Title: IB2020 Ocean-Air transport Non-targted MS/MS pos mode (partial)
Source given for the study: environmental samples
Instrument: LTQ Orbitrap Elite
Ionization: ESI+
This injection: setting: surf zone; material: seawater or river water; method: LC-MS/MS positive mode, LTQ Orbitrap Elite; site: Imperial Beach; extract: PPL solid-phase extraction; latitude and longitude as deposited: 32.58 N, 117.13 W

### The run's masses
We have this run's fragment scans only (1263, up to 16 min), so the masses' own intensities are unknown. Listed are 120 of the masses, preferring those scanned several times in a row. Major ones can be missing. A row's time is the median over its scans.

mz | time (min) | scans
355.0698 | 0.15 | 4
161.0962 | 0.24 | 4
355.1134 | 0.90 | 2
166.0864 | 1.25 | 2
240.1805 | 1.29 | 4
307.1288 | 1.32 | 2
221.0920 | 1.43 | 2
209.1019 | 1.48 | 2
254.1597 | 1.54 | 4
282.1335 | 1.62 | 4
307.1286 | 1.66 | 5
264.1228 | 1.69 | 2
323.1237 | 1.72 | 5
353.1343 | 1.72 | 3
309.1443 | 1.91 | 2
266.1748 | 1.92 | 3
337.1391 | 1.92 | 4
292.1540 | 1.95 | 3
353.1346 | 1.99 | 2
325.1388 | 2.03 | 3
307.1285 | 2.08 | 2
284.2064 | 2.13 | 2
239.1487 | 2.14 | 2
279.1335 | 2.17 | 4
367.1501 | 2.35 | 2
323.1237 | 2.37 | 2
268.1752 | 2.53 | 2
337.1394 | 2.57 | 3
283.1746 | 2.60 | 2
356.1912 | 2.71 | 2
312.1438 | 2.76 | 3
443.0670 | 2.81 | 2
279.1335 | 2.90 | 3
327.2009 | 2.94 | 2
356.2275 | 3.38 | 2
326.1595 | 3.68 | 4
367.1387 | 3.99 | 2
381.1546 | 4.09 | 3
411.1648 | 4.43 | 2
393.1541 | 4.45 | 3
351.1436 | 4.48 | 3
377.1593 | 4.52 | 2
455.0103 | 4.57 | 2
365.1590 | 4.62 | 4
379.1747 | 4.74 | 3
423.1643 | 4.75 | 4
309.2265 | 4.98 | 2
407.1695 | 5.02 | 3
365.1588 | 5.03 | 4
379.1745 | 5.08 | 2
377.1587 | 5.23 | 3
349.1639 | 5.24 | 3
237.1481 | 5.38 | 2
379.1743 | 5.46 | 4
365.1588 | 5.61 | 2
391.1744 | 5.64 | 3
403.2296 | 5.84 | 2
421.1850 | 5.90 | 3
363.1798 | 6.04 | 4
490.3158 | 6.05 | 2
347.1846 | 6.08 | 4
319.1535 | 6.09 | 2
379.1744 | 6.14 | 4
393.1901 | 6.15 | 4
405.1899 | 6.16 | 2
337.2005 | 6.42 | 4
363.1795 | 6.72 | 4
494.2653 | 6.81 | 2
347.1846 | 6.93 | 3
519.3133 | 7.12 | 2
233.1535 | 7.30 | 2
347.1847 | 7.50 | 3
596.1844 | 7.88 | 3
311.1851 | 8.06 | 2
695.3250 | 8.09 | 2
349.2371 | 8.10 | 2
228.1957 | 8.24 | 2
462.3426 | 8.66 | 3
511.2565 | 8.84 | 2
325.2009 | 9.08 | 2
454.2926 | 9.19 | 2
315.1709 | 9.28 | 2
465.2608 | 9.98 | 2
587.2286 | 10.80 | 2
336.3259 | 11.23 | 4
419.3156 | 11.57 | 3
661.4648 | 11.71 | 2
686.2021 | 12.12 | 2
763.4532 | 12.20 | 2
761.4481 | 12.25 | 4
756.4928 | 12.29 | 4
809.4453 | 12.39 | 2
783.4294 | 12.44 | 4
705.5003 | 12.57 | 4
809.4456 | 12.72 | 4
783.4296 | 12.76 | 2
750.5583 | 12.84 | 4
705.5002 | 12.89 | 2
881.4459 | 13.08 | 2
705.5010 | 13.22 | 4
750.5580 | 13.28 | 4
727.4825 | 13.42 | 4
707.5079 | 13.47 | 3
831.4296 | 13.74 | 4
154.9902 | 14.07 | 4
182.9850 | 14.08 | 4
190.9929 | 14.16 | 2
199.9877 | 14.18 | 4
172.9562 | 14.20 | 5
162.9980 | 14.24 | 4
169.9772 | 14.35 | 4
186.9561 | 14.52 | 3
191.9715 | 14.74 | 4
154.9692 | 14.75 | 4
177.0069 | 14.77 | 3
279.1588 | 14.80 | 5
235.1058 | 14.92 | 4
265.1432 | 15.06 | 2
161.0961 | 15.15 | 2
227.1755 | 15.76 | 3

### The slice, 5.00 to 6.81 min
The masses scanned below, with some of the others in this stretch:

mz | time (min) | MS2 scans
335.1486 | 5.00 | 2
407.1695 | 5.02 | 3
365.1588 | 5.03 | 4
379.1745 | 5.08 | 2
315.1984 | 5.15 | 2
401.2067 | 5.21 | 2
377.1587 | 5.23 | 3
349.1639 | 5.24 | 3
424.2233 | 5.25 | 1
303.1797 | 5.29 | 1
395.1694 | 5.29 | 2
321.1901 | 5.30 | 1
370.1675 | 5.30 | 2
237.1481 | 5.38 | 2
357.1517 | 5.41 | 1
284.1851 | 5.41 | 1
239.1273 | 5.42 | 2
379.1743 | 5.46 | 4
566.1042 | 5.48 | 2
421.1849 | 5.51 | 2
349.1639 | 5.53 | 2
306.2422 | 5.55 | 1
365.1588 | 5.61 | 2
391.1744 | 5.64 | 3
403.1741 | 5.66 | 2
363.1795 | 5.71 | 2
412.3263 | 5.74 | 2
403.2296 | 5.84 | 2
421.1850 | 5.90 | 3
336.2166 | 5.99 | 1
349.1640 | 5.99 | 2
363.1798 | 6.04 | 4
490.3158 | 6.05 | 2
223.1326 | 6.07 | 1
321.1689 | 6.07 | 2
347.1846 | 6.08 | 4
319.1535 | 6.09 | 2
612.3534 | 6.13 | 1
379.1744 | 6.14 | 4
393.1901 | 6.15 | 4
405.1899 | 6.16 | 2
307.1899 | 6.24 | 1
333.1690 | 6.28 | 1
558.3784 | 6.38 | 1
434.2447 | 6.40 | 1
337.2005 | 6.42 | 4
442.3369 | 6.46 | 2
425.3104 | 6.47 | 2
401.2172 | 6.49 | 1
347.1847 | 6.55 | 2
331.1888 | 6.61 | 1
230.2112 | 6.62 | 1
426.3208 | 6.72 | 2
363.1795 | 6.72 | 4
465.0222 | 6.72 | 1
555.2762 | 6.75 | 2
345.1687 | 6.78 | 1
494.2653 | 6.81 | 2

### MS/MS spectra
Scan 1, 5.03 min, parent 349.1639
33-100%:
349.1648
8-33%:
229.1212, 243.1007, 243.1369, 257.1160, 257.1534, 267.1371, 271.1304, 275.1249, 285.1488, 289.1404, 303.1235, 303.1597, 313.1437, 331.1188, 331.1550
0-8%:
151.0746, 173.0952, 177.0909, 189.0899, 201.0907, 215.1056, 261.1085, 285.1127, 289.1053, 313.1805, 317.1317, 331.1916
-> The ion is C19H25O6+. Possibly formed in the source.

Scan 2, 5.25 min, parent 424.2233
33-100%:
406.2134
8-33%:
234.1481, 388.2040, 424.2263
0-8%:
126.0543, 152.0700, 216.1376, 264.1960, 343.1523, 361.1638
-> Likely formula C23H34ClNO4 ([M+H]+, ion C23H35ClNO4+).
Fragment ions:
- m/z 424.2263 precursor
- m/z 406.2134 C23H33ClNO3+ (H2O lost)
- m/z 234.1481 C14H20NO2+
- m/z 152.0700 C8H10NO2+

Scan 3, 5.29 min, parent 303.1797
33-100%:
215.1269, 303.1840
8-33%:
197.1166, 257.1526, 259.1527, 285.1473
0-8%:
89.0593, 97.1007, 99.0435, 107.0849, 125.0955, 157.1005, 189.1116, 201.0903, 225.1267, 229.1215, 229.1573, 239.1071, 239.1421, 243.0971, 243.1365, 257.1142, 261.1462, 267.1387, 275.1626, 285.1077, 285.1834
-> Likely formula C15H26O6 ([M+H]+, ion C15H27O6+).
Fragment ions:
- m/z 259.1527 C13H23O5+ (C2H4O lost)
- m/z 215.1269 C11H19O4+ (C4H8O2 lost)
- m/z 197.1166 C11H17O3+
- m/z 189.1116 C9H17O4+
- m/z 125.0955 C8H13O+
- m/z 97.1007 C7H13+
Candidates for C15H26O6 [M+H]+, with the chance of each:
- 17% O=C1CCCCCCCC(=O)OCCOCCOCCO1 (in silico)
- 83% none of these

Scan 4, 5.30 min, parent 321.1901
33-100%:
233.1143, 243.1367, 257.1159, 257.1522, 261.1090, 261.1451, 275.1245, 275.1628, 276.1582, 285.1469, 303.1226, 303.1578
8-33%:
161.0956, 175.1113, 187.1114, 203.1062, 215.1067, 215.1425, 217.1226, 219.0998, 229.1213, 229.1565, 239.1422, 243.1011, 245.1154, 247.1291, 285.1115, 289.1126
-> Ion formula probably C15H29O7+. Another ion of the same compound would help confirm this.

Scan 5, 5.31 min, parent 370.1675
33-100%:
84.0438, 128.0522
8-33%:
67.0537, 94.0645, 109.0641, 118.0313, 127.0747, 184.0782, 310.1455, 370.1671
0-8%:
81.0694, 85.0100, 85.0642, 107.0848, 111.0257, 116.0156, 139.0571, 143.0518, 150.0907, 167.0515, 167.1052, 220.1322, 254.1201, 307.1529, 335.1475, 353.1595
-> Likely formula C18H27NO5S ([M+H]+, ion C18H28NO5S+).
Fragment ions:
- m/z 370.1671 precursor
- m/z 310.1455 C16H24NO3S+ (C2H4O2 lost)
- m/z 254.1201 C13H20NO2S+
- m/z 220.1322 C13H18NO2+
- m/z 184.0782 C9H14NOS+
- m/z 167.0515 C9H11OS+
- m/z 128.0522 C6H10NS+
- m/z 127.0747 C7H11O2+
- m/z 118.0313 C4H8NOS+
- m/z 109.0641 C7H9O+
- m/z 94.0645 C6H8N+
- m/z 84.0438 C4H6NO+
- m/z 67.0537 C5H7+

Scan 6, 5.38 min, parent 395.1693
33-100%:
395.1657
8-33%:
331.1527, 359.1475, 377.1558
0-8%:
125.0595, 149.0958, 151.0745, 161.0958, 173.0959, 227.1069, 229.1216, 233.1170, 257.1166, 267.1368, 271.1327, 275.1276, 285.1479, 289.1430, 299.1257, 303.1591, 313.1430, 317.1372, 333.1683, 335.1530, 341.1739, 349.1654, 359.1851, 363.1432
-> Mass differences fit 2 H2O to 359.1475, CH2O2 + H2O to 331.1527, C6H10O5 to 233.1170. Fragments with one fitting formula: 149.0958 C10H13O+, 125.0595 C7H9O2+.

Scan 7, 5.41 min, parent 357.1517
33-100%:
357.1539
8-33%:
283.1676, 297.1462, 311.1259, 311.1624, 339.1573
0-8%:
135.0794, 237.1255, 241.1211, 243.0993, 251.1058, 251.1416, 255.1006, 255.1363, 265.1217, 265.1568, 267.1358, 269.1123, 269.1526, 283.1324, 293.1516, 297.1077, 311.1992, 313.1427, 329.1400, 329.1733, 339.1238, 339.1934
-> Reads as calcium adduct ion (CaC15H29N2O3S+).

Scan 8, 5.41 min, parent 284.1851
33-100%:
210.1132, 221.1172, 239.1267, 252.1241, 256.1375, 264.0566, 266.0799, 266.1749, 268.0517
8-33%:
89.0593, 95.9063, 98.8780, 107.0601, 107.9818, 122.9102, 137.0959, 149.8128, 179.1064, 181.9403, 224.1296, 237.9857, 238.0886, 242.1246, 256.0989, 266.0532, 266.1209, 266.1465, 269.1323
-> The ion is C15H26NO4+.

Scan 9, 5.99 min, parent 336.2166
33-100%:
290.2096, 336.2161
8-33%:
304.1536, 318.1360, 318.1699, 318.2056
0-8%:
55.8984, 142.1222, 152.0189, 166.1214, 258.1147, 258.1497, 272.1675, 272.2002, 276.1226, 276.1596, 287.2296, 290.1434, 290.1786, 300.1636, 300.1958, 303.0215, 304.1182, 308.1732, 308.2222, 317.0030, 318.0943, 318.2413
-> The ion is C19H30NO4+.

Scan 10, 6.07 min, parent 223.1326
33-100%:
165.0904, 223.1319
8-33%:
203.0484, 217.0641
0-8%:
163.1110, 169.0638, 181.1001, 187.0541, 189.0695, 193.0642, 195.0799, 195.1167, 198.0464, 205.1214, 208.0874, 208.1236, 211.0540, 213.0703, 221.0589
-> Likely formula C13H18O3 ([M+H]+, ion C13H19O3+).
Fragment ions:
- m/z 223.1319 precursor
- m/z 205.1214 C13H17O2+ (H2O lost)
- m/z 165.0904 C10H13O2+ (C3H6O lost)

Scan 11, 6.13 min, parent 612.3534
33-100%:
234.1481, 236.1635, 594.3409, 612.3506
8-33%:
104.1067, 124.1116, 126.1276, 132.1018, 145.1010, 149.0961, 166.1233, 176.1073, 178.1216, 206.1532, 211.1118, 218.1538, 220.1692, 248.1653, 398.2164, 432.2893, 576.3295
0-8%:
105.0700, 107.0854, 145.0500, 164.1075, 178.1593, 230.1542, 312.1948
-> Ion formula probably C35H50NO8+.
Fragment ions:
- m/z 612.3506 precursor
- m/z 594.3409 C35H48NO7+ (H2O lost)
- m/z 576.3295 C35H46NO6+ (2 H2O lost)
- m/z 398.2164 C20H32NO7+
- m/z 312.1948 C20H26NO2+
- m/z 236.1635 C14H22NO2+
- m/z 234.1481 C14H20NO2+
- m/z 220.1692 C14H22NO+
- m/z 218.1538 C14H20NO+
- m/z 206.1532 C13H20NO+
- m/z 178.1216 C11H16NO+
- m/z 149.0961 C10H13O+
- m/z 145.1010 C11H13+
- m/z 132.1018 C6H14NO2+
- m/z 126.1276 C8H16N+
- m/z 124.1116 C8H14N+
- m/z 107.0854 C8H11+
- m/z 105.0700 C8H9+
- m/z 104.1067 C5H14NO+
Candidates for C35H49NO8 [M+H]+, with the chance of each:
- 14% CC=C(C)C1OC2(CC(=NOC)C1C)CC1CC(CC=C(C)CC(C)C=CC=C3COC4C(O)C(C)=CC(C(=O)O1)C34O)O2
- 86% none of these

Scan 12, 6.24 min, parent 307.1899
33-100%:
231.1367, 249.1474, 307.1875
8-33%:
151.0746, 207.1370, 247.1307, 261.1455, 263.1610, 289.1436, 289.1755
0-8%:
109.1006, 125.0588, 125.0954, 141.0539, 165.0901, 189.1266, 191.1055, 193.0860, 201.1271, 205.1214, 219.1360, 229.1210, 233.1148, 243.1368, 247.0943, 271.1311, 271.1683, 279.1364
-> The ion is C18H27O4+.
Fragment ions:
- m/z 307.1875 precursor
- m/z 271.1683 C18H23O2+ (2 H2O lost)
- m/z 249.1474 C15H21O3+ (C3H6O lost)
- m/z 243.1368 C16H19O2+
- m/z 231.1367 C15H19O2+ (C3H8O2 lost)
- m/z 229.1210 C15H17O2+
- m/z 219.1360 C14H19O2+ (C4H8O2 lost)
- m/z 207.1370 C13H19O2+
- m/z 205.1214 C13H17O2+
- m/z 201.1271 C14H17O+
- m/z 193.0860 C11H13O3+
- m/z 191.1055 C12H15O2+
- m/z 189.1266 C13H17O+
- m/z 165.0901 C10H13O2+
- m/z 151.0746 C9H11O2+
- m/z 141.0539 C7H9O3+
- m/z 125.0954 C8H13O+
- m/z 125.0588 C7H9O2+
- m/z 109.1006 C8H13+

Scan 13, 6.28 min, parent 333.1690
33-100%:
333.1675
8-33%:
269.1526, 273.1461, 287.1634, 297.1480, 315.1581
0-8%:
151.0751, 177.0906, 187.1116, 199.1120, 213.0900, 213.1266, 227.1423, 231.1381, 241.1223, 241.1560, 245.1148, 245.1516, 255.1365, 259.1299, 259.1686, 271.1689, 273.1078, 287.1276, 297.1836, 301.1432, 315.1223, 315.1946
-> The ion is C19H25O5+.
Fragment ions:
- m/z 333.1675 precursor
- m/z 315.1581 C19H23O4+ (H2O lost)
- m/z 297.1480 C19H21O3+ (2 H2O lost)
- m/z 287.1634 C18H23O3+ (CH2O2 lost)
- m/z 271.1689 C18H23O2+ (CH2O3 lost)
- m/z 269.1526 C18H21O2+ (CH2O2 + H2O lost)
- m/z 259.1686 C17H23O2+ (C2H2O3 lost)
- m/z 255.1365 C17H19O2+ (C2H6O3 lost)
- m/z 245.1516 C16H21O2+ (C3H4O3 lost)
- m/z 227.1423 C16H19O+
- m/z 213.1266 C15H17O+
- m/z 213.0900 C14H13O2+
- m/z 187.1116 C13H15O+
- m/z 177.0906 C11H13O2+
- m/z 151.0751 C9H11O2+

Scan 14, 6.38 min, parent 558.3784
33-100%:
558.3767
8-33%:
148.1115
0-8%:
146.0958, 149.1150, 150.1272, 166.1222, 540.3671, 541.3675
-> Ion formula probably C33H52NO6+. Another ion of the same compound would help confirm this.
Fragment ions:
- m/z 558.3767 precursor
- m/z 540.3671 C33H50NO5+ (H2O lost)
- m/z 150.1272 C10H16N+
- m/z 148.1115 C10H14N+

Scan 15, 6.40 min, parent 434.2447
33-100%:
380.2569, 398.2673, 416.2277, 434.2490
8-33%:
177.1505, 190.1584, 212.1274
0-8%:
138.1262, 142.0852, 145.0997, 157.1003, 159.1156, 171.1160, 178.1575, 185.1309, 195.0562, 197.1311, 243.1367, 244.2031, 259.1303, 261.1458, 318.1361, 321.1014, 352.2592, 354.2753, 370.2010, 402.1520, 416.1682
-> Mass differences fit HCl to 398.2673. Fragments with one fitting formula: 142.0852 C7H12NO2+.

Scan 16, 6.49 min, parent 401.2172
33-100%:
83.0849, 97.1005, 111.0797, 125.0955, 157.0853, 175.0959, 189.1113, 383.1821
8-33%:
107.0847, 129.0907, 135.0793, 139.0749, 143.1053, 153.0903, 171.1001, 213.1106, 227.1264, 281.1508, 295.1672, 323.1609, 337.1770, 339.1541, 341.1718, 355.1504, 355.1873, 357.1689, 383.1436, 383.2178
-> The ion is C20H33O8+.
Fragment ions:
- m/z 227.1264 C12H19O4+
- m/z 213.1106 C11H17O4+
- m/z 189.1113 C9H17O4+
- m/z 175.0959 C8H15O4+
- m/z 171.1001 C9H15O3+
- m/z 157.0853 C8H13O3+
- m/z 153.0903 C9H13O2+
- m/z 143.1053 C8H15O2+
- m/z 139.0749 C8H11O2+
- m/z 135.0793 C9H11O+
- m/z 129.0907 C7H13O2+
- m/z 125.0955 C8H13O+
- m/z 111.0797 C7H11O+
- m/z 107.0847 C8H11+
- m/z 97.1005 C7H13+
- m/z 83.0849 C6H11+

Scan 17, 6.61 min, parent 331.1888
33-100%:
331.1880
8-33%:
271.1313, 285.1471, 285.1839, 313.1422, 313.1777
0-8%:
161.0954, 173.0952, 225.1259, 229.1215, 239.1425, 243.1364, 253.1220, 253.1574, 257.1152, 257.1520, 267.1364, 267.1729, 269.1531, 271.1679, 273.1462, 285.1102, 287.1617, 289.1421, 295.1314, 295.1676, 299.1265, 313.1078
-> Ion formula probably C20H27O4+.
Fragment ions:
- m/z 331.1880 precursor
- m/z 313.1777 C20H25O3+ (H2O lost)
- m/z 295.1676 C20H23O2+ (2 H2O lost)
- m/z 289.1421 C17H21O4+ (C3H6 lost)
- m/z 285.1839 C19H25O2+ (CH2O2 lost)
- m/z 285.1471 C18H21O3+ (C2H6O lost)
- m/z 271.1679 C18H23O2+ (C2H4O2 lost)
- m/z 271.1313 C17H19O3+ (C3H8O lost)
- m/z 269.1531 C18H21O2+ (C2H6O2 lost)
- m/z 267.1729 C19H23O+ (CH2O2 + H2O lost)
- m/z 267.1364 C18H19O2+
- m/z 257.1520 C17H21O2+ (C3H6O2 lost)
- m/z 257.1152 C16H17O3+ (C4H10O lost)
- m/z 253.1574 C18H21O+ (C2H6O3 lost)
- m/z 253.1220 C17H17O2+
- m/z 243.1364 C16H19O2+ (C4H8O2 lost)
- m/z 239.1425 C17H19O+ (C3H8O3 lost)
- m/z 229.1215 C15H17O2+
- m/z 225.1259 C16H17O+
- m/z 173.0952 C12H13O+
- m/z 161.0954 C11H13O+

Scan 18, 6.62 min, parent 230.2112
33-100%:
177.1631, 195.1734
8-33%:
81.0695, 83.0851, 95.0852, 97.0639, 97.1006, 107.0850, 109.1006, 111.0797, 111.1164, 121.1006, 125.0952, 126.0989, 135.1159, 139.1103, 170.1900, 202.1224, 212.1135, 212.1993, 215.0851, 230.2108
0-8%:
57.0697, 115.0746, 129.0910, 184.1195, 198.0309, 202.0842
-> The ion is C13H28NO2+.
Fragment ions:
- m/z 230.2108 precursor
- m/z 212.1993 C13H26NO+ (H2O lost)
- m/z 195.1734 C13H23O+ (H2O + NH3 lost)
- m/z 177.1631 C13H21+ (2 H2O + NH3 lost)
- m/z 170.1900 C11H24N+ (C2H4O2 lost)
- m/z 135.1159 C10H15+
- m/z 129.0910 C7H13O2+
- m/z 125.0952 C8H13O+
- m/z 121.1006 C9H13+
- m/z 115.0746 C6H11O2+
- m/z 111.1164 C8H15+
- m/z 111.0797 C7H11O+
- m/z 109.1006 C8H13+
- m/z 107.0850 C8H11+
- m/z 97.1006 C7H13+
- m/z 97.0639 C6H9O+
- m/z 95.0852 C7H11+
- m/z 83.0851 C6H11+
- m/z 81.0695 C6H9+
- m/z 57.0697 C4H9+

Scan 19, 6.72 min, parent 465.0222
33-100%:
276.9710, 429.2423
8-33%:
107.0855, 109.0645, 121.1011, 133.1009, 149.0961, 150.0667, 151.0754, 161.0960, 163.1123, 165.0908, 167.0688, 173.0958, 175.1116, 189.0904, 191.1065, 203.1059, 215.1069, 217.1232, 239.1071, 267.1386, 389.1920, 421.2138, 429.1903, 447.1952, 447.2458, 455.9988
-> Fragments with one fitting formula: 133.1009 C10H13+, 121.1011 C9H13+, 109.0645 C7H9O+, 107.0855 C8H11+.

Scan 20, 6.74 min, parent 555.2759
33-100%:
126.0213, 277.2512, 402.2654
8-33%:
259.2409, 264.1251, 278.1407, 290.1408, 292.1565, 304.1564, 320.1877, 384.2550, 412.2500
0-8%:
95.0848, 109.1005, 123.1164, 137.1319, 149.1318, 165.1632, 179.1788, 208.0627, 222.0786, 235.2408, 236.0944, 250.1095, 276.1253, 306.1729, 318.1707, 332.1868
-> Likely formula C24H46N2O8S2 ([M+H]+, ion C24H47N2O8S2+).
Fragment ions:
- m/z 412.2500 C22H38NO4S+
- m/z 402.2654 C21H40NO4S+
- m/z 384.2550 C21H38NO3S+
- m/z 332.1868 C16H30NO4S+
- m/z 320.1877 C15H30NO4S+
- m/z 306.1729 C14H28NO4S+
- m/z 304.1564 C14H26NO4S+
- m/z 292.1565 C13H26NO4S+
- m/z 290.1408 C13H24NO4S+
- m/z 278.1407 C12H24NO4S+
- m/z 277.2512 C19H33O+
- m/z 264.1251 C11H22NO4S+
- m/z 259.2409 C19H31+
- m/z 250.1095 C10H20NO4S+
- m/z 236.0944 C9H18NO4S+
- m/z 208.0627 C7H14NO4S+
- m/z 165.1632 C12H21+
- m/z 126.0213 C2H8NO3S+
- m/z 123.1164 C9H15+
- m/z 95.0848 C7H11+

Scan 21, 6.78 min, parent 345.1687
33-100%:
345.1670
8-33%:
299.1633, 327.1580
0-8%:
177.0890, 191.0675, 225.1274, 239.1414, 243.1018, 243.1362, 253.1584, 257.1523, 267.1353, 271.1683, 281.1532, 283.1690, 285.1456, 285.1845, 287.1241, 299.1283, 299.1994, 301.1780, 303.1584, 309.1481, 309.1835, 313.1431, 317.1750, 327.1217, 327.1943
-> The ion is C20H25O5+.
Fragment ions:
- m/z 345.1670 precursor
- m/z 327.1580 C20H23O4+ (H2O lost)
- m/z 309.1481 C20H21O3+ (2 H2O lost)
- m/z 303.1584 C18H23O4+ (C2H2O lost)
- m/z 301.1780 C19H25O3+ (CO2 lost)
- m/z 299.1633 C19H23O3+ (CH2O2 lost)
- m/z 281.1532 C19H21O2+ (CH2O2 + H2O lost)
- m/z 271.1683 C18H23O2+ (C2H2O3 lost)
- m/z 257.1523 C17H21O2+ (C3H4O3 lost)
- m/z 253.1584 C18H21O+ (C2H4O4 lost)
- m/z 243.1362 C16H19O2+
- m/z 239.1414 C17H19O+

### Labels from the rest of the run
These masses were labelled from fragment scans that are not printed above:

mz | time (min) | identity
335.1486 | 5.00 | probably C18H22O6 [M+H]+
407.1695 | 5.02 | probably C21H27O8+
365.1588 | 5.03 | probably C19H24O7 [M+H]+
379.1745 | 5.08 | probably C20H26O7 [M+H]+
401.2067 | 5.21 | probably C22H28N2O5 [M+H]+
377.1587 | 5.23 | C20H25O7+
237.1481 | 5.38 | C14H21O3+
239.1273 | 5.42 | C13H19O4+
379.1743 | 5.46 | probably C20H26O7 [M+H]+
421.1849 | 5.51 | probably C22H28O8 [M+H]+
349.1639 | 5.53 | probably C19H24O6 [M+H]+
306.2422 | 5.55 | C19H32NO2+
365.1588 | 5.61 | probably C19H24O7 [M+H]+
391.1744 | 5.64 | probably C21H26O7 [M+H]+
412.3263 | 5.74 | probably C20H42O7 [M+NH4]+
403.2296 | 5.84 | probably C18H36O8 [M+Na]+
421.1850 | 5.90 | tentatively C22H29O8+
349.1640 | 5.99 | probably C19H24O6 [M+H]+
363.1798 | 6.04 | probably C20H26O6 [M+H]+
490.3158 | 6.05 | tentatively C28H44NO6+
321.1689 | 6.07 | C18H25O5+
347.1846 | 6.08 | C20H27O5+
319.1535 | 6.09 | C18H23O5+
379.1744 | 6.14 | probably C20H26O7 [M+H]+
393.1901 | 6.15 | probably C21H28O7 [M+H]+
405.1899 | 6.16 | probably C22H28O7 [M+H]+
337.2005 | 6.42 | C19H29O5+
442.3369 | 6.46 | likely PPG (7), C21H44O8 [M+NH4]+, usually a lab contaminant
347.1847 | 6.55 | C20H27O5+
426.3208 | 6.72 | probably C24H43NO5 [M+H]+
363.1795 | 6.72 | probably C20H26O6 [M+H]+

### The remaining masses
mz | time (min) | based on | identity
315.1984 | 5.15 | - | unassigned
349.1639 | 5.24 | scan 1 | probably C19H25O6+
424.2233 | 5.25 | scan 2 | probably C23H34ClNO4 [M+H]+
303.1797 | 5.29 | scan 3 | probably C15H26O6 [M+H]+
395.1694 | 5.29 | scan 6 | unassigned
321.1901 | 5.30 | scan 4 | tentatively C15H29O7+
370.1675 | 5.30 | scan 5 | probably C18H27NO5S [M+H]+
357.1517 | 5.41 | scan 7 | probably a calcium adduct ion
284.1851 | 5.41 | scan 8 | probably C15H26NO4+
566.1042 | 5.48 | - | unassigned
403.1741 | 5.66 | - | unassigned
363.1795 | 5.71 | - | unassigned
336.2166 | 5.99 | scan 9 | probably C19H30NO4+
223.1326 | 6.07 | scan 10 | probably C13H18O3 [M+H]+
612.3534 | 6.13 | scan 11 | tentatively C35H50NO8+
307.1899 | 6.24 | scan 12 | C18H27O4+
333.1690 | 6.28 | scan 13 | C19H25O5+
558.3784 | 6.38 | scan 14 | tentatively C33H52NO6+
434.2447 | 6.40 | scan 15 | unassigned
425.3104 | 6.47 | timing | probably [M+H]+ of the molecule that gives 442.3369 (likely PPG (7)), usually a lab contaminant
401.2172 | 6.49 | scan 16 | C20H33O8+
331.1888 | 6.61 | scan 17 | tentatively C20H27O4+
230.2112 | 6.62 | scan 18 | C13H28NO2+
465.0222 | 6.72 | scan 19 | unassigned
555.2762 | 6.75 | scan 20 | probably C24H46N2O8S2 [M+H]+
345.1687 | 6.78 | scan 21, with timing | probably [M+H-H2O]+ of the molecule that gives 363.1795 (C20H26O6)
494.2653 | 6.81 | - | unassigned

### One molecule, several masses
- At 6.46 min, 2 masses probably come from one molecule, likely PPG (7) (C21H44O8), usually a lab contaminant: 442.3369 [M+NH4]+ and 425.3104 [M+H]+.
- At 6.72 min, 2 masses probably come from one molecule, C20H26O6: 363.1795 [M+H]+ and 345.1687 [M+H-H2O]+.